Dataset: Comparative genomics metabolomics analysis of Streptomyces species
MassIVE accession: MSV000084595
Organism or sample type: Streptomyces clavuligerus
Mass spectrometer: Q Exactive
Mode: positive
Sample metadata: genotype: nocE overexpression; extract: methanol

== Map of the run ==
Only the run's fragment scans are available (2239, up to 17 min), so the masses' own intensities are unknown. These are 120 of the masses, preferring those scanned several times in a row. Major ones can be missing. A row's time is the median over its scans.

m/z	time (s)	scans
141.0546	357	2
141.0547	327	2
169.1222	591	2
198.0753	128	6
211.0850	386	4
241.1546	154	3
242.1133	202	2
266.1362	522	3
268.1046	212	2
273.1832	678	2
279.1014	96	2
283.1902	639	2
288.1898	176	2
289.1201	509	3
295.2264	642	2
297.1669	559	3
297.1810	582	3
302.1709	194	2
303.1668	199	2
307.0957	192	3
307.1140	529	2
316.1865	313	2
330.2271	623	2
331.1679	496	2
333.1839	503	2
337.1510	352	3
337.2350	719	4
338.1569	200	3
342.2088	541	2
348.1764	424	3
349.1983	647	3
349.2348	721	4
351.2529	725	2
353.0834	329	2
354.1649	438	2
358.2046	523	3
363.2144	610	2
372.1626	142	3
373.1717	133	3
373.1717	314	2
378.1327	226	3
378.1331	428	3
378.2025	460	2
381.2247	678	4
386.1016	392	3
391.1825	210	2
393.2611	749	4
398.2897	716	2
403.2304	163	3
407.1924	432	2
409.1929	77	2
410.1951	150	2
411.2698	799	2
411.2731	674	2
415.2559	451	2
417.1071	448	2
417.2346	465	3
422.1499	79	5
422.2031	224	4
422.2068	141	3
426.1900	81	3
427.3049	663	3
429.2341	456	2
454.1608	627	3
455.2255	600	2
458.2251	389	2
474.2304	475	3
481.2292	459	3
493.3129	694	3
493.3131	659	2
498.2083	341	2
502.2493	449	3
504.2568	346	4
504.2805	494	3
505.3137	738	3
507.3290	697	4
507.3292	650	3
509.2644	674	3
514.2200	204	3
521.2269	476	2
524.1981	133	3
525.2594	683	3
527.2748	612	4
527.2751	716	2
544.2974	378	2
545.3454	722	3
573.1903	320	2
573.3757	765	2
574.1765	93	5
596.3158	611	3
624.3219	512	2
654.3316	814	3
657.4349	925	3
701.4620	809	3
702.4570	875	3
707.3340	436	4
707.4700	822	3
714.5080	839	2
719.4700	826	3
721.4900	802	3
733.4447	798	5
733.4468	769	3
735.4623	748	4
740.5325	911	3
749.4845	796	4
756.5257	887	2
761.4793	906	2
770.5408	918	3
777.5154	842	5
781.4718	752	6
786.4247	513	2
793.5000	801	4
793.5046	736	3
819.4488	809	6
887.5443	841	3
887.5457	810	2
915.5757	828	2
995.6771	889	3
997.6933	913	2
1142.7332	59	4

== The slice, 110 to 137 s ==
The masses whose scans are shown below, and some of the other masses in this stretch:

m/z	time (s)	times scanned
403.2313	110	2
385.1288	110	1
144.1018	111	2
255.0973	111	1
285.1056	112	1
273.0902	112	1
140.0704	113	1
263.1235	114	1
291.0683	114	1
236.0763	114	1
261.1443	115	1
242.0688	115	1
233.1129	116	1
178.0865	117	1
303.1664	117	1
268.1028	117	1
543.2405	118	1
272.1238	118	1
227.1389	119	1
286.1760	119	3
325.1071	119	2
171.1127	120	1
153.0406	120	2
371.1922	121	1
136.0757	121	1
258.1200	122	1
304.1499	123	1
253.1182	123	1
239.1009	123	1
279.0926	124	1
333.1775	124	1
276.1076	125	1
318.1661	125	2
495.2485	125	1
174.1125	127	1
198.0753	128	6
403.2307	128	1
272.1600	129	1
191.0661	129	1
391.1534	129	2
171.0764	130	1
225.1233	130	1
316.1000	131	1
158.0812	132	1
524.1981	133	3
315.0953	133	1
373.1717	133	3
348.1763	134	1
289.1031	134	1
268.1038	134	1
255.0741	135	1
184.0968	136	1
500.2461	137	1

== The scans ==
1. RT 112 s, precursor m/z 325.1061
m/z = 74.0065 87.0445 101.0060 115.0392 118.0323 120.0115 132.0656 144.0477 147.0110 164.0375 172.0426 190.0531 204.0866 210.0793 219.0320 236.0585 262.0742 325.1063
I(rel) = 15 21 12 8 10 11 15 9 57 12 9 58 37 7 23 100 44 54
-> Likely formula C11H20N2O7S ([M+H]+, ion C11H21N2O7S+). Estimated probability 0.94. Likely class: Carboxylic acids and derivatives.
Assigned peaks:
  325.1063 = precursor
  262.0742 = C10H16NO5S+ (CH5NO2 lost)
  236.0585 = C8H14NO5S+ (C3H7NO2 lost)
  219.0320 = C8H11O5S+ (C3H10N2O2 lost)
  210.0793 = C7H16NO4S+ (C4H5NO3 lost)
  204.0866 = C8H14NO5+ (C3H7NO2S lost)
  190.0531 = C7H12NO3S+ (C4H9NO4 lost)
  172.0426 = C7H10NO2S+ (C4H11NO5 lost)
  164.0375 = C5H10NO3S+ (C6H11NO4 lost)
  147.0110 = C5H7O3S+ (C6H14N2O4 lost)
  144.0477 = C6H10NOS+ (C5H11NO6 lost)
  132.0656 = C5H10NO3+ (C6H11NO4S lost)
  120.0115 = C3H6NO2S+
  118.0323 = C4H8NOS+
  115.0392 = C5H7O3+
  101.0060 = C4H5OS+
  87.0445 = C4H7O2+
  74.0065 = C2H4NS+

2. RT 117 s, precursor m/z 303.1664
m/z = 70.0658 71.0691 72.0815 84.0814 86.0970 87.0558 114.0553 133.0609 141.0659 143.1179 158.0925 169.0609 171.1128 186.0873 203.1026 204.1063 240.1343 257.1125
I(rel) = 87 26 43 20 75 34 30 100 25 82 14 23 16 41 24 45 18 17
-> Likely formula C12H22N4O5 ([M+H]+, ion C12H23N4O5+). Estimated probability 0.99.
Assigned peaks:
  240.1343 = C11H18N3O3+ (CH5NO2 lost)
  203.1026 = C8H15N2O4+ (C4H8N2O lost)
  186.0873 = C7H12N3O3+ (C5H11NO2 lost)
  171.1128 = C8H15N2O2+ (C4H8N2O3 lost)
  169.0609 = C7H9N2O3+ (C5H14N2O2 lost)
  158.0925 = C6H12N3O2+ (C6H11NO3 lost)
  143.1179 = C7H15N2O+ (C5H8N2O4 lost)
  141.0659 = C6H9N2O2+ (C6H14N2O3 lost)
  133.0609 = C4H9N2O3+ (C8H14N2O2 lost)
  114.0553 = C5H8NO2+ (C7H15N3O3 lost)
  87.0558 = C3H7N2O+
  86.0970 = C5H12N+
  84.0814 = C5H10N+
  72.0815 = C4H10N+
  70.0658 = C4H8N+

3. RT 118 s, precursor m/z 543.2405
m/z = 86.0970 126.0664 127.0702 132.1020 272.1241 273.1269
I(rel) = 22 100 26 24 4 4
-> Low-mass fragments fit 132.1020 C6H14NO2+, 126.0664 C5H8N3O+, 86.0970 C5H12N+.

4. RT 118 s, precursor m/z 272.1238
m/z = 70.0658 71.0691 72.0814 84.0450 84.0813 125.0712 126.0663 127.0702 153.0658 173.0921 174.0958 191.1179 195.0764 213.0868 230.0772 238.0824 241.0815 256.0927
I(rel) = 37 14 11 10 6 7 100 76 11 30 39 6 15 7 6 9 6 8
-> Best ion formula, uncertain: C11H18N3O5+. This ion alone may not settle the call. Estimated probability 0.59.
Assigned peaks:
  256.0927 = C10H14N3O5+ (CH4 lost)
  241.0815 = C10H13N2O5+ (CH5N lost)
  238.0824 = C10H12N3O4+
  230.0772 = C8H12N3O5+ (C3H6 lost)
  213.0868 = C9H13N2O4+ (C2H5NO lost)
  195.0764 = C9H11N2O3+ (C2H7NO2 lost)
  173.0921 = C7H13N2O3+ (C4H5NO2 lost)
  153.0658 = C7H9N2O2+ (C4H9NO3 lost)
  126.0663 = C5H8N3O+ (C6H10O4 lost)
  125.0712 = C6H9N2O+ (C5H9NO4 lost)
  84.0813 = C5H10N+ (C6H8N2O5 lost)
  84.0450 = C4H6NO+ (C7H12N2O4 lost)
  72.0814 = C4H10N+
  70.0658 = C4H8N+

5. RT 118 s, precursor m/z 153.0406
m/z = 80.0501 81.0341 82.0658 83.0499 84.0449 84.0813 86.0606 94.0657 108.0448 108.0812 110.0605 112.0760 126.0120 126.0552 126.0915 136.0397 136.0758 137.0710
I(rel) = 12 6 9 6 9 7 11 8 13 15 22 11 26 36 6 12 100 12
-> Best ion formula, uncertain: C5H5N4O2+. This scan alone may not settle the call. Some main peaks are unassigned, so the spectrum may be mixed.

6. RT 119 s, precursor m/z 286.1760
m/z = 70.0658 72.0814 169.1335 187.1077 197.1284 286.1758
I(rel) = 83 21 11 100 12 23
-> Tentatively Val-Pro-Ala, CC(NC(=O)C1CCCN1C(=O)C(N)C(C)C)C(=O)O or a related isomer (C13H23N3O4, [M+H]+). Estimated probability 0.50.
Assigned peaks:
  286.1758 = precursor
  197.1284 = C10H17N2O2+ (C3H7NO2 lost)
  187.1077 = C8H15N2O3+ (C5H9NO lost)
  169.1335 = C9H17N2O+ (C4H7NO3 lost)
  72.0814 = C4H10N+
  70.0658 = C4H8N+

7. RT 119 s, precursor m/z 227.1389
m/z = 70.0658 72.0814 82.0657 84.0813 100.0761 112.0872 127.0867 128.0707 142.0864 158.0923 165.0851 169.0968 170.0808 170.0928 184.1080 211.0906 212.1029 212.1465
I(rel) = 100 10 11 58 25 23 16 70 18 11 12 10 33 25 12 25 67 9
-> Likely formula C11H18N2O3 ([M+H]+, ion C11H19N2O3+). Estimated probability 0.76. Likely class: Carboxylic acids and derivatives.
Assigned peaks:
  170.0808 = C8H12NO3+ (C3H7N lost)
  169.0968 = C8H13N2O2+ (C3H6O lost)
  142.0864 = C7H12NO2+ (C4H7NO lost)
  128.0707 = C6H10NO2+ (C5H9NO lost)
  127.0867 = C6H11N2O+ (C5H8O2 lost)
  100.0761 = C5H10NO+ (C6H9NO2 lost)
  84.0813 = C5H10N+ (C6H9NO3 lost)
  82.0657 = C5H8N+ (C6H11NO3 lost)
  72.0814 = C4H10N+ (C7H9NO3 lost)
  70.0658 = C4H8N+ (C7H11NO3 lost)

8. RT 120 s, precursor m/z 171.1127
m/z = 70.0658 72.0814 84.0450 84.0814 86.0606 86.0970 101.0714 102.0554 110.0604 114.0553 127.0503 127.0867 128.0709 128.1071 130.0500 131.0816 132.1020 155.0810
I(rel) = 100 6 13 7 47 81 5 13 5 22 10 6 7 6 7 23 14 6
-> Ion formula C8H15N2O2+; adduct and structure open. Estimated probability 0.98.
Assigned peaks:
  155.0810 = C7H11N2O2+ (CH4 lost)
  132.1020 = C6H14NO2+ (C2HN lost)
  131.0816 = C5H11N2O2+ (C3H4 lost)
  128.1071 = C7H14NO+ (HNCO lost)
  128.0709 = C6H10NO2+ (C2H5N lost)
  127.0867 = C6H11N2O+ (C2H4O lost)
  127.0503 = C5H7N2O2+ (C3H8 lost)
  114.0553 = C5H8NO2+ (C3H7N lost)
  110.0604 = C6H8NO+ (C2H7NO lost)
  102.0554 = C4H8NO2+ (C4H7N lost)
  101.0714 = C4H9N2O+ (C4H6O lost)
  86.0970 = C5H12N+ (C3H3NO2 lost)
  86.0606 = C4H8NO+ (C4H7NO lost)
  84.0814 = C5H10N+ (C3H5NO2 lost)
  84.0450 = C4H6NO+ (C4H9NO lost)
  72.0814 = C4H10N+ (C4H5NO2 lost)
  70.0658 = C4H8N+ (C4H7NO2 lost)

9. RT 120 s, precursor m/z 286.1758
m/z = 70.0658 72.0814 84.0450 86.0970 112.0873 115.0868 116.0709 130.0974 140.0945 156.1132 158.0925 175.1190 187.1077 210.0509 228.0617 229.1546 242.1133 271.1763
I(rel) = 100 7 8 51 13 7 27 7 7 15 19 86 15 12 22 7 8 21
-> Likely formula C13H23N3O4 ([M+H]+, ion C13H24N3O4+). Estimated probability 0.97.
Assigned peaks:
  242.1133 = C10H16N3O4+ (C3H8 lost)
  229.1546 = C11H21N2O3+ (C2H3NO lost)
  187.1077 = C8H15N2O3+ (C5H9NO lost)
  158.0925 = C6H12N3O2+ (C7H12O2 lost)
  156.1132 = C7H14N3O+ (C6H10O3 lost)
  130.0974 = C5H12N3O+ (C8H12O3 lost)
  116.0709 = C5H10NO2+ (C8H14N2O2 lost)
  115.0868 = C5H11N2O+ (C8H13NO3 lost)
  112.0873 = C5H10N3+ (C8H14O4 lost)
  86.0970 = C5H12N+
  84.0450 = C4H6NO+
  72.0814 = C4H10N+
  70.0658 = C4H8N+

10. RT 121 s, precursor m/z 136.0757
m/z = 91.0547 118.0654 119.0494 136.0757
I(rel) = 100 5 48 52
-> Ion formula C8H10NO+; adduct and structure open. Estimated probability 1.00.
Assigned peaks:
  136.0757 = precursor
  119.0494 = C8H7O+ (NH3 lost)
  118.0654 = C8H8N+ (H2O lost)
  91.0547 = C7H7+ (CH3NO lost)

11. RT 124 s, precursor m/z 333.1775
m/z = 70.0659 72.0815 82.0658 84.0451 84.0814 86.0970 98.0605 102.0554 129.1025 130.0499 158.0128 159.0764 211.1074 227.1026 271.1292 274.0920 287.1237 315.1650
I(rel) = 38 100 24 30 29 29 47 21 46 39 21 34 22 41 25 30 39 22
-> Low-mass fragments fit 159.0764 C6H11N2O3+, 130.0499 C5H8NO3+, 129.1025 C6H13N2O+, 102.0554 C4H8NO2+, 98.0605 C5H8NO+, 86.0970 C5H12N+, 84.0814 C5H10N+, 82.0658 C5H8N+.

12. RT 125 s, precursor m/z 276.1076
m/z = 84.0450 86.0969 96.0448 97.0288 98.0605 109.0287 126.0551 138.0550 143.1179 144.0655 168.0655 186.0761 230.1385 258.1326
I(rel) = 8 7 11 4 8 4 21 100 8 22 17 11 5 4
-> Ion formula C11H18NO7+; adduct and structure open. Estimated probability 1.00. Likely class: Organooxygen compounds.
Assigned peaks:
  186.0761 = C8H12NO4+ (C3H6O3 lost)
  168.0655 = C8H10NO3+ (C3H8O4 lost)
  144.0655 = C6H10NO3+ (C5H8O4 lost)
  138.0550 = C7H8NO2+ (C4H10O5 lost)
  126.0551 = C6H8NO2+ (C5H10O5 lost)
  109.0287 = C6H5O2+ (C5H13NO5 lost)
  98.0605 = C5H8NO+ (C6H10O6 lost)
  97.0288 = C5H5O2+ (C6H13NO5 lost)
  96.0448 = C5H6NO+ (C6H12O6 lost)
  86.0969 = C5H12N+ (C6H6O7 lost)
  84.0450 = C4H6NO+ (C7H12O6 lost)

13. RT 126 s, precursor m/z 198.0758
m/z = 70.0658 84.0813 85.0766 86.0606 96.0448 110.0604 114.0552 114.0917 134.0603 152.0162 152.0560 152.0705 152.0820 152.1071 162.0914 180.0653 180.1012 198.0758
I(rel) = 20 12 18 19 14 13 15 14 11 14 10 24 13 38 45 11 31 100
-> Best ion formula, uncertain: C9H12NO4+. Estimated probability 0.63.
Assigned peaks:
  198.0758 = precursor
  180.0653 = C9H10NO3+ (H2O lost)
  152.0705 = C8H10NO2+ (CH2O2 lost)
  134.0603 = C8H8NO+ (CH2O2 + H2O lost)
  114.0917 = C6H12NO+ (C3O3 lost)
  114.0552 = C5H8NO2+ (C4H4O2 lost)
  110.0604 = C6H8NO+ (C3H4O3 lost)
  96.0448 = C5H6NO+ (C4H6O3 lost)
  86.0606 = C4H8NO+ (C5H4O3 lost)
  84.0813 = C5H10N+ (C4H2O4 lost)
  70.0658 = C4H8N+ (C5H4O4 lost)

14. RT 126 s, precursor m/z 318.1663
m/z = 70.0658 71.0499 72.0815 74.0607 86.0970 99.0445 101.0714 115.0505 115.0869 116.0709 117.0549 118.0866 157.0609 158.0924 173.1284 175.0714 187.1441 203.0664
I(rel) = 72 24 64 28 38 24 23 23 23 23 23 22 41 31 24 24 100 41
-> Likely formula C13H23N3O6 ([M+H]+, ion C13H24N3O6+). Estimated probability 0.80.
Assigned peaks:
  203.0664 = C7H11N2O5+ (C6H13NO lost)
  187.1441 = C9H19N2O2+ (C4H5NO4 lost)
  175.0714 = C6H11N2O4+ (C7H13NO2 lost)
  173.1284 = C8H17N2O2+ (C5H7NO4 lost)
  158.0924 = C6H12N3O2+ (C7H12O4 lost)
  157.0609 = C6H9N2O3+ (C7H15NO3 lost)
  118.0866 = C5H12NO2+
  117.0549 = C5H9O3+
  116.0709 = C5H10NO2+
  115.0869 = C5H11N2O+
  115.0505 = C4H7N2O2+
  101.0714 = C4H9N2O+
  99.0445 = C5H7O2+
  86.0970 = C5H12N+
  74.0607 = C3H8NO+
  72.0815 = C4H10N+
  71.0499 = C4H7O+
  70.0658 = C4H8N+

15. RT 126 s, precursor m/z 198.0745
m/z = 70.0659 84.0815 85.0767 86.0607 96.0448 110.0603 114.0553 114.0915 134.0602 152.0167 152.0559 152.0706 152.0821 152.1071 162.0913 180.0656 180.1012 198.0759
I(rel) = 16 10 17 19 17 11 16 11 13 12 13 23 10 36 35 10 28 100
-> Low-mass fragments fit 152.0821 C7H10N3O+, 152.0706 C8H10NO2+, 114.0915 C6H12NO+, 114.0553 C5H8NO2+, 110.0603 C6H8NO+, 96.0448 C5H6NO+.

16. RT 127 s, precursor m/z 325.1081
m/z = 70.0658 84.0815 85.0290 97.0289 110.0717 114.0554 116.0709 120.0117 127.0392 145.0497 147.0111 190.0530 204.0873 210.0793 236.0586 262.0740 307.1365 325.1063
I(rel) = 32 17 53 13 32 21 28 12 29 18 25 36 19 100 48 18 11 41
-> Low-mass fragments fit 145.0497 C6H9O4+, 127.0392 C6H7O3+, 116.0709 C5H10NO2+, 114.0554 C5H8NO2+, 110.0717 C5H8N3+, 97.0289 C5H5O2+, 85.0290 C4H5O2+.

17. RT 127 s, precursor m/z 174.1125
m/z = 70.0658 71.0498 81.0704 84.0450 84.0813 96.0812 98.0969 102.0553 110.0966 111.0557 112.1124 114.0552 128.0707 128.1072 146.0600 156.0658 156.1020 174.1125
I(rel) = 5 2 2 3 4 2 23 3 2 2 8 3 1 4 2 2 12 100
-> Likely formula C8H15NO3 ([M+H]+, ion C8H16NO3+). Estimated probability 0.80.
Assigned peaks:
  174.1125 = precursor
  156.1020 = C8H14NO2+ (H2O lost)
  128.1072 = C7H14NO+ (CH2O2 lost)
  128.0707 = C6H10NO2+ (C2H6O lost)
  114.0552 = C5H8NO2+ (C3H8O lost)
  112.1124 = C7H14N+ (CH2O3 lost)
  110.0966 = C7H12N+ (CH2O2 + H2O lost)
  102.0553 = C4H8NO2+ (C4H8O lost)
  98.0969 = C6H12N+ (C2H4O3 lost)
  96.0812 = C6H10N+ (C2H6O3 lost)
  84.0813 = C5H10N+ (C3H6O3 lost)
  84.0450 = C4H6NO+ (C4H10O2 lost)
  81.0704 = C6H9+ (C2H7NO3 lost)
  71.0498 = C4H7O+ (C4H9NO2 lost)
  70.0658 = C4H8N+ (C4H8O3 lost)

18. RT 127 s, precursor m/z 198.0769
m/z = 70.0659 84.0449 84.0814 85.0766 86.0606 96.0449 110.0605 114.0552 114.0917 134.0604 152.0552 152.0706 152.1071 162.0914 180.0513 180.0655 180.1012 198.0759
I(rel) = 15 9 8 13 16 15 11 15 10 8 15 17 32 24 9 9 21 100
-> Best ion formula, uncertain: C9H12NO4+. Estimated probability 0.63.
Assigned peaks:
  198.0759 = precursor
  180.0655 = C9H10NO3+ (H2O lost)
  152.0706 = C8H10NO2+ (CH2O2 lost)
  134.0604 = C8H8NO+ (CH2O2 + H2O lost)
  114.0917 = C6H12NO+ (C3O3 lost)
  114.0552 = C5H8NO2+ (C4H4O2 lost)
  110.0605 = C6H8NO+ (C3H4O3 lost)
  96.0449 = C5H6NO+ (C4H6O3 lost)
  86.0606 = C4H8NO+ (C5H4O3 lost)
  84.0814 = C5H10N+ (C4H2O4 lost)
  84.0449 = C4H6NO+ (C5H6O3 lost)
  70.0659 = C4H8N+ (C5H4O4 lost)

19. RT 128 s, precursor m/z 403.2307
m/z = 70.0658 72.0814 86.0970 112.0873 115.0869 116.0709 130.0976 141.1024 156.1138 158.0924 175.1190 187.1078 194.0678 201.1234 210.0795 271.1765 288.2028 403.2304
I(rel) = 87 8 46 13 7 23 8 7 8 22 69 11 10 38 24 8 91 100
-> Tentatively aspartylleucylarginine, CC(C)CC(NC(=O)C(N)CC(=O)O)C(=O)NC(CCCN=C(N)N)C(=O)O or a related isomer (C16H30N6O6, [M+H]+). Estimated probability 0.52. Likely class: Polypeptides.
Chance of each structure for C16H30N6O6 [M+H]+:
  aspartylleucylarginine, CC(C)CC(NC(=O)C(N)CC(=O)O)C(=O)NC(CCCN=C(N)N)C(=O)O (0.29)
  Asp-Ile-Arg, CCC(C)C(NC(=O)C(N)CC(=O)O)C(=O)NC(CCCN=C(N)N)C(=O)O (0.10)
  none of these (0.61)
Assigned peaks:
  403.2304 = precursor
  288.2028 = C12H26N5O3+ (C4H5NO3 lost)
  271.1765 = C12H23N4O3+ (C4H8N2O3 lost)
  210.0795 = C13H10N2O+•
  201.1234 = C9H17N2O3+
  194.0678 = C7H8N5O2+
  187.1078 = C8H15N2O3+
  175.1190 = C6H15N4O2+
  158.0924 = C6H12N3O2+
  156.1138 = C7H14N3O+
  141.1024 = C7H13N2O+
  130.0976 = C5H12N3O+
  116.0709 = C5H10NO2+
  115.0869 = C5H11N2O+
  112.0873 = C5H10N3+
  86.0970 = C5H12N+
  72.0814 = C4H10N+
  70.0658 = C4H8N+

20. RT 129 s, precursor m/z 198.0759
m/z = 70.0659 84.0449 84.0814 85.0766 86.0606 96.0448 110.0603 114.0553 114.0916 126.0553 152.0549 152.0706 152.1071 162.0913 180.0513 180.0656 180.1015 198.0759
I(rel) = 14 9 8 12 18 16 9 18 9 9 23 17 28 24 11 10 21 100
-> Best ion formula, uncertain: C9H12NO4+. Estimated probability 0.63.
Assigned peaks:
  198.0759 = precursor
  180.0656 = C9H10NO3+ (H2O lost)
  152.0706 = C8H10NO2+ (CH2O2 lost)
  126.0553 = C6H8NO2+ (C3H4O2 lost)
  114.0916 = C6H12NO+ (C3O3 lost)
  114.0553 = C5H8NO2+ (C4H4O2 lost)
  110.0603 = C6H8NO+ (C3H4O3 lost)
  96.0448 = C5H6NO+ (C4H6O3 lost)
  86.0606 = C4H8NO+ (C5H4O3 lost)
  84.0814 = C5H10N+ (C4H2O4 lost)
  84.0449 = C4H6NO+ (C5H6O3 lost)
  70.0659 = C4H8N+ (C5H4O4 lost)

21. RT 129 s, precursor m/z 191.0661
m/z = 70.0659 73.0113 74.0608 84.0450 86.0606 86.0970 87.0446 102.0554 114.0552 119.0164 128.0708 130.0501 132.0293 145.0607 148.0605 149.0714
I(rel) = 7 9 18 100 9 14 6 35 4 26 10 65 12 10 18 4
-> Likely formula C6H10N2O5 ([M+H]+, ion C6H11N2O5+). Estimated probability 0.99. Likely class: Carboxylic acids and derivatives.
Chance of each structure for C6H10N2O5 [M+H]+:
  N-carbamyl-glutamine, NC(=O)NC(CCC(=O)O)C(=O)O (0.43)
  2-amino-5-carbamoyloxy-5-oxopentanoic acid, NC(=O)OC(=O)CCC(N)C(=O)O (0.04)
  none of these (0.53)
Assigned peaks:
  148.0605 = C5H10NO4+ (HNCO lost)
  145.0607 = C5H9N2O3+ (CH2O2 lost)
  132.0293 = C4H6NO4+ (C2H5NO lost)
  130.0501 = C5H8NO3+ (CH3NO2 lost)
  114.0552 = C5H8NO2+ (CH3NO3 lost)
  102.0554 = C4H8NO2+ (C2H3NO3 lost)
  87.0446 = C4H7O2+ (C2H4N2O3 lost)
  86.0606 = C4H8NO+ (C2H3NO4 lost)
  84.0450 = C4H6NO+ (C2H5NO4 lost)
  74.0608 = C3H8NO+ (C3H3NO4 lost)
  70.0659 = C4H8N+ (C2H3NO5 lost)

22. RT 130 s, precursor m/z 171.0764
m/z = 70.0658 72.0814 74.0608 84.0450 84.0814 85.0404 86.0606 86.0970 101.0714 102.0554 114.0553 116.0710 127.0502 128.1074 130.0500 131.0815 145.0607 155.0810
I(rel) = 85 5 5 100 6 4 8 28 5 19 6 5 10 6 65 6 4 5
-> Ion formula C7H11N2O3+; adduct and structure open. Estimated probability 0.99.
Assigned peaks:
  145.0607 = C5H9N2O3+ (C2H2 lost)
  130.0500 = C5H8NO3+ (C2H3N lost)
  127.0502 = C5H7N2O2+ (C2H4O lost)
  116.0710 = C5H10NO2+ (C2HNO lost)
  114.0553 = C5H8NO2+ (C2H3NO lost)
  102.0554 = C4H8NO2+ (C3H3NO lost)
  101.0714 = C4H9N2O+ (C3H2O2 lost)
  86.0606 = C4H8NO+ (C3H3NO2 lost)
  85.0404 = C3H5N2O+ (C4H6O2 lost)
  84.0814 = C5H10N+ (C2HNO3 lost)
  84.0450 = C4H6NO+ (C3H5NO2 lost)
  74.0608 = C3H8NO+ (C4H3NO2 lost)
  72.0814 = C4H10N+ (C3HNO3 lost)
  70.0658 = C4H8N+ (C3H3NO3 lost)

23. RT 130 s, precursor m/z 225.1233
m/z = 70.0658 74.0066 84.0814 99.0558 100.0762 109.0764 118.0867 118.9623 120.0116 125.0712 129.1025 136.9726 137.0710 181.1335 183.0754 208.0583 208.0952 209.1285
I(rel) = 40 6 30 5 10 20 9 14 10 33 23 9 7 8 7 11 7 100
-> Likely formula C11H16N2O3 ([M+H]+, ion C11H17N2O3+). Estimated probability 0.81.
Assigned peaks:
  181.1335 = C10H17N2O+ (CO2 lost)
  137.0710 = C7H9N2O+ (C4H8O2 lost)
  129.1025 = C6H13N2O+ (C5H4O2 lost)
  125.0712 = C6H9N2O+ (C5H8O2 lost)
  118.0867 = C5H12NO2+ (C6H5NO lost)
  109.0764 = C6H9N2+ (C5H8O3 lost)
  100.0762 = C5H10NO+ (C6H7NO2 lost)
  99.0558 = C4H7N2O+ (C7H10O2 lost)
  84.0814 = C5H10N+ (C6H7NO3 lost)
  70.0658 = C4H8N+ (C7H9NO3 lost)

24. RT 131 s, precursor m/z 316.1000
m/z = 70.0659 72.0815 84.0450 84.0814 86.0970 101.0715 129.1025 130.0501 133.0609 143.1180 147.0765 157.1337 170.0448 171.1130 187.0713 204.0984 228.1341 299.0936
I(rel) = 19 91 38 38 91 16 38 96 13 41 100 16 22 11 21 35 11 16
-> Best ion formula, uncertain: C11H19NNaO8+. Estimated probability 0.78.
Chance of each structure for C11H19NO8 [M+Na]+:
  N-Acetylmuramic Acid, CC(=O)NC1C(O)OC(CO)C(O)C1OC(C)C(=O)O (0.26)
  CC(=O)N(C(=O)C(C)O)C1C(O)OC(CO)C(O)C1O (in silico) (0.03)
  none of these (0.71)
Assigned peaks:
  170.0448 = C7H8NO4+
  130.0501 = C5H8NO3+ (C6H11NaO5 lost)
  86.0970 = C5H12N+
  84.0814 = C5H10N+
  84.0450 = C4H6NO+
  72.0815 = C4H10N+
  70.0659 = C4H8N+

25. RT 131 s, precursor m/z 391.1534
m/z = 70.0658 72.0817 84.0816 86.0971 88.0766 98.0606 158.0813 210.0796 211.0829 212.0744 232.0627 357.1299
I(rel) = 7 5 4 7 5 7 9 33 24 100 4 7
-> Low-mass fragments fit 158.0813 C7H12NO3+, 98.0606 C5H8NO+.

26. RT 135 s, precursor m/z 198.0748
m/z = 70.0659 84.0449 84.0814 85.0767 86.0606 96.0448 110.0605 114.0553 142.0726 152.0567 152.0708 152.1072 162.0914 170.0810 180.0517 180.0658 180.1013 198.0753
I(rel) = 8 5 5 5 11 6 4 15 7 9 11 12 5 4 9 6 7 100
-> Mass differences fit H2O to 180.0658, CO to 170.0810. Low-mass fragments fit 170.0810 C8H12NO3+, 152.0708 C8H10NO2+, 114.0553 C5H8NO2+, 110.0605 C6H8NO+, 96.0448 C5H6NO+, 86.0606 C4H8NO+, 84.0814 C5H10N+, 84.0449 C4H6NO+.

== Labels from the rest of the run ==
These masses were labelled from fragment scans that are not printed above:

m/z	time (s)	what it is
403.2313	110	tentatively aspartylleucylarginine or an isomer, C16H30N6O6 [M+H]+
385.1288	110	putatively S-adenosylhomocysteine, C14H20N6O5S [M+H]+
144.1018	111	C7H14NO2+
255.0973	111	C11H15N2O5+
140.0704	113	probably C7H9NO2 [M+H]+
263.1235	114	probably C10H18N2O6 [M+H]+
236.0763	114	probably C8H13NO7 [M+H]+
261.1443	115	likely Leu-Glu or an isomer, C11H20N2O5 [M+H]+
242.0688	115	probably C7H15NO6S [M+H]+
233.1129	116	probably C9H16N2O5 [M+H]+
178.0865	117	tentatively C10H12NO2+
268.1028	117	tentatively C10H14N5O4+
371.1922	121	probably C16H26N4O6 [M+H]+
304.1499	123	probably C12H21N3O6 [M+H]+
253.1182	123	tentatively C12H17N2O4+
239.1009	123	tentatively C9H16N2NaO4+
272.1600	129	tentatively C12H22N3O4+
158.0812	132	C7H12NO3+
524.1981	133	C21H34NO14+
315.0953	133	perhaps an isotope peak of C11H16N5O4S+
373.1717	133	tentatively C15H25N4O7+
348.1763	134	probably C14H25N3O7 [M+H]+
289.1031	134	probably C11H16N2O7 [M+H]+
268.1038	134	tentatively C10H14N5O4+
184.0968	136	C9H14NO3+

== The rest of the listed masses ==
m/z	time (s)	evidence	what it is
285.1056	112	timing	probably [M+Na]+ of the molecule that gives 263.1235 (C10H18N2O6)
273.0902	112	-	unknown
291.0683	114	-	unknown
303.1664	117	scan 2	probably C12H22N4O5 [M+H]+
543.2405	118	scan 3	unknown
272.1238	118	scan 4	tentatively C11H18N3O5+
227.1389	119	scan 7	probably C11H18N2O3 [M+H]+
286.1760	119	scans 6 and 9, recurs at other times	tentatively Val-Pro-Ala or an isomer, C13H23N3O4 [M+H]+ (perhaps background, or a peak's tail)
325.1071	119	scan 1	probably C11H20N2O7S [M+H]+
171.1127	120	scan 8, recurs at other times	C8H15N2O2+ (perhaps background, or a peak's tail)
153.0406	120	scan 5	tentatively C5H5N4O2+ (the spectrum may be mixed)
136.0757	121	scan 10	C8H10NO+
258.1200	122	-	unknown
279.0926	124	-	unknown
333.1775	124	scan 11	unknown
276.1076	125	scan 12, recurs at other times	C11H18NO7+ (perhaps background, or a peak's tail)
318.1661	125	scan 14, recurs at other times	probably C13H23N3O6 [M+H]+ (perhaps background, or a peak's tail)
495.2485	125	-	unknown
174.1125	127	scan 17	probably C8H15NO3 [M+H]+
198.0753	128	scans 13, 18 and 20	tentatively C9H12NO4+
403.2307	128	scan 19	tentatively aspartylleucylarginine or an isomer, C16H30N6O6 [M+H]+
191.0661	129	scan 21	probably C6H10N2O5 [M+H]+
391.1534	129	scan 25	unknown
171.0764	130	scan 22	C7H11N2O3+
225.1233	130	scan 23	probably C11H16N2O3 [M+H]+
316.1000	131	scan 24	tentatively C11H19NNaO8+
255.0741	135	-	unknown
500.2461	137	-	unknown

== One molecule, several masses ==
- At 114 s, 2 masses probably come from one molecule, C10H18N2O6: 263.1235 [M+H]+ and 285.1056 [M+Na]+.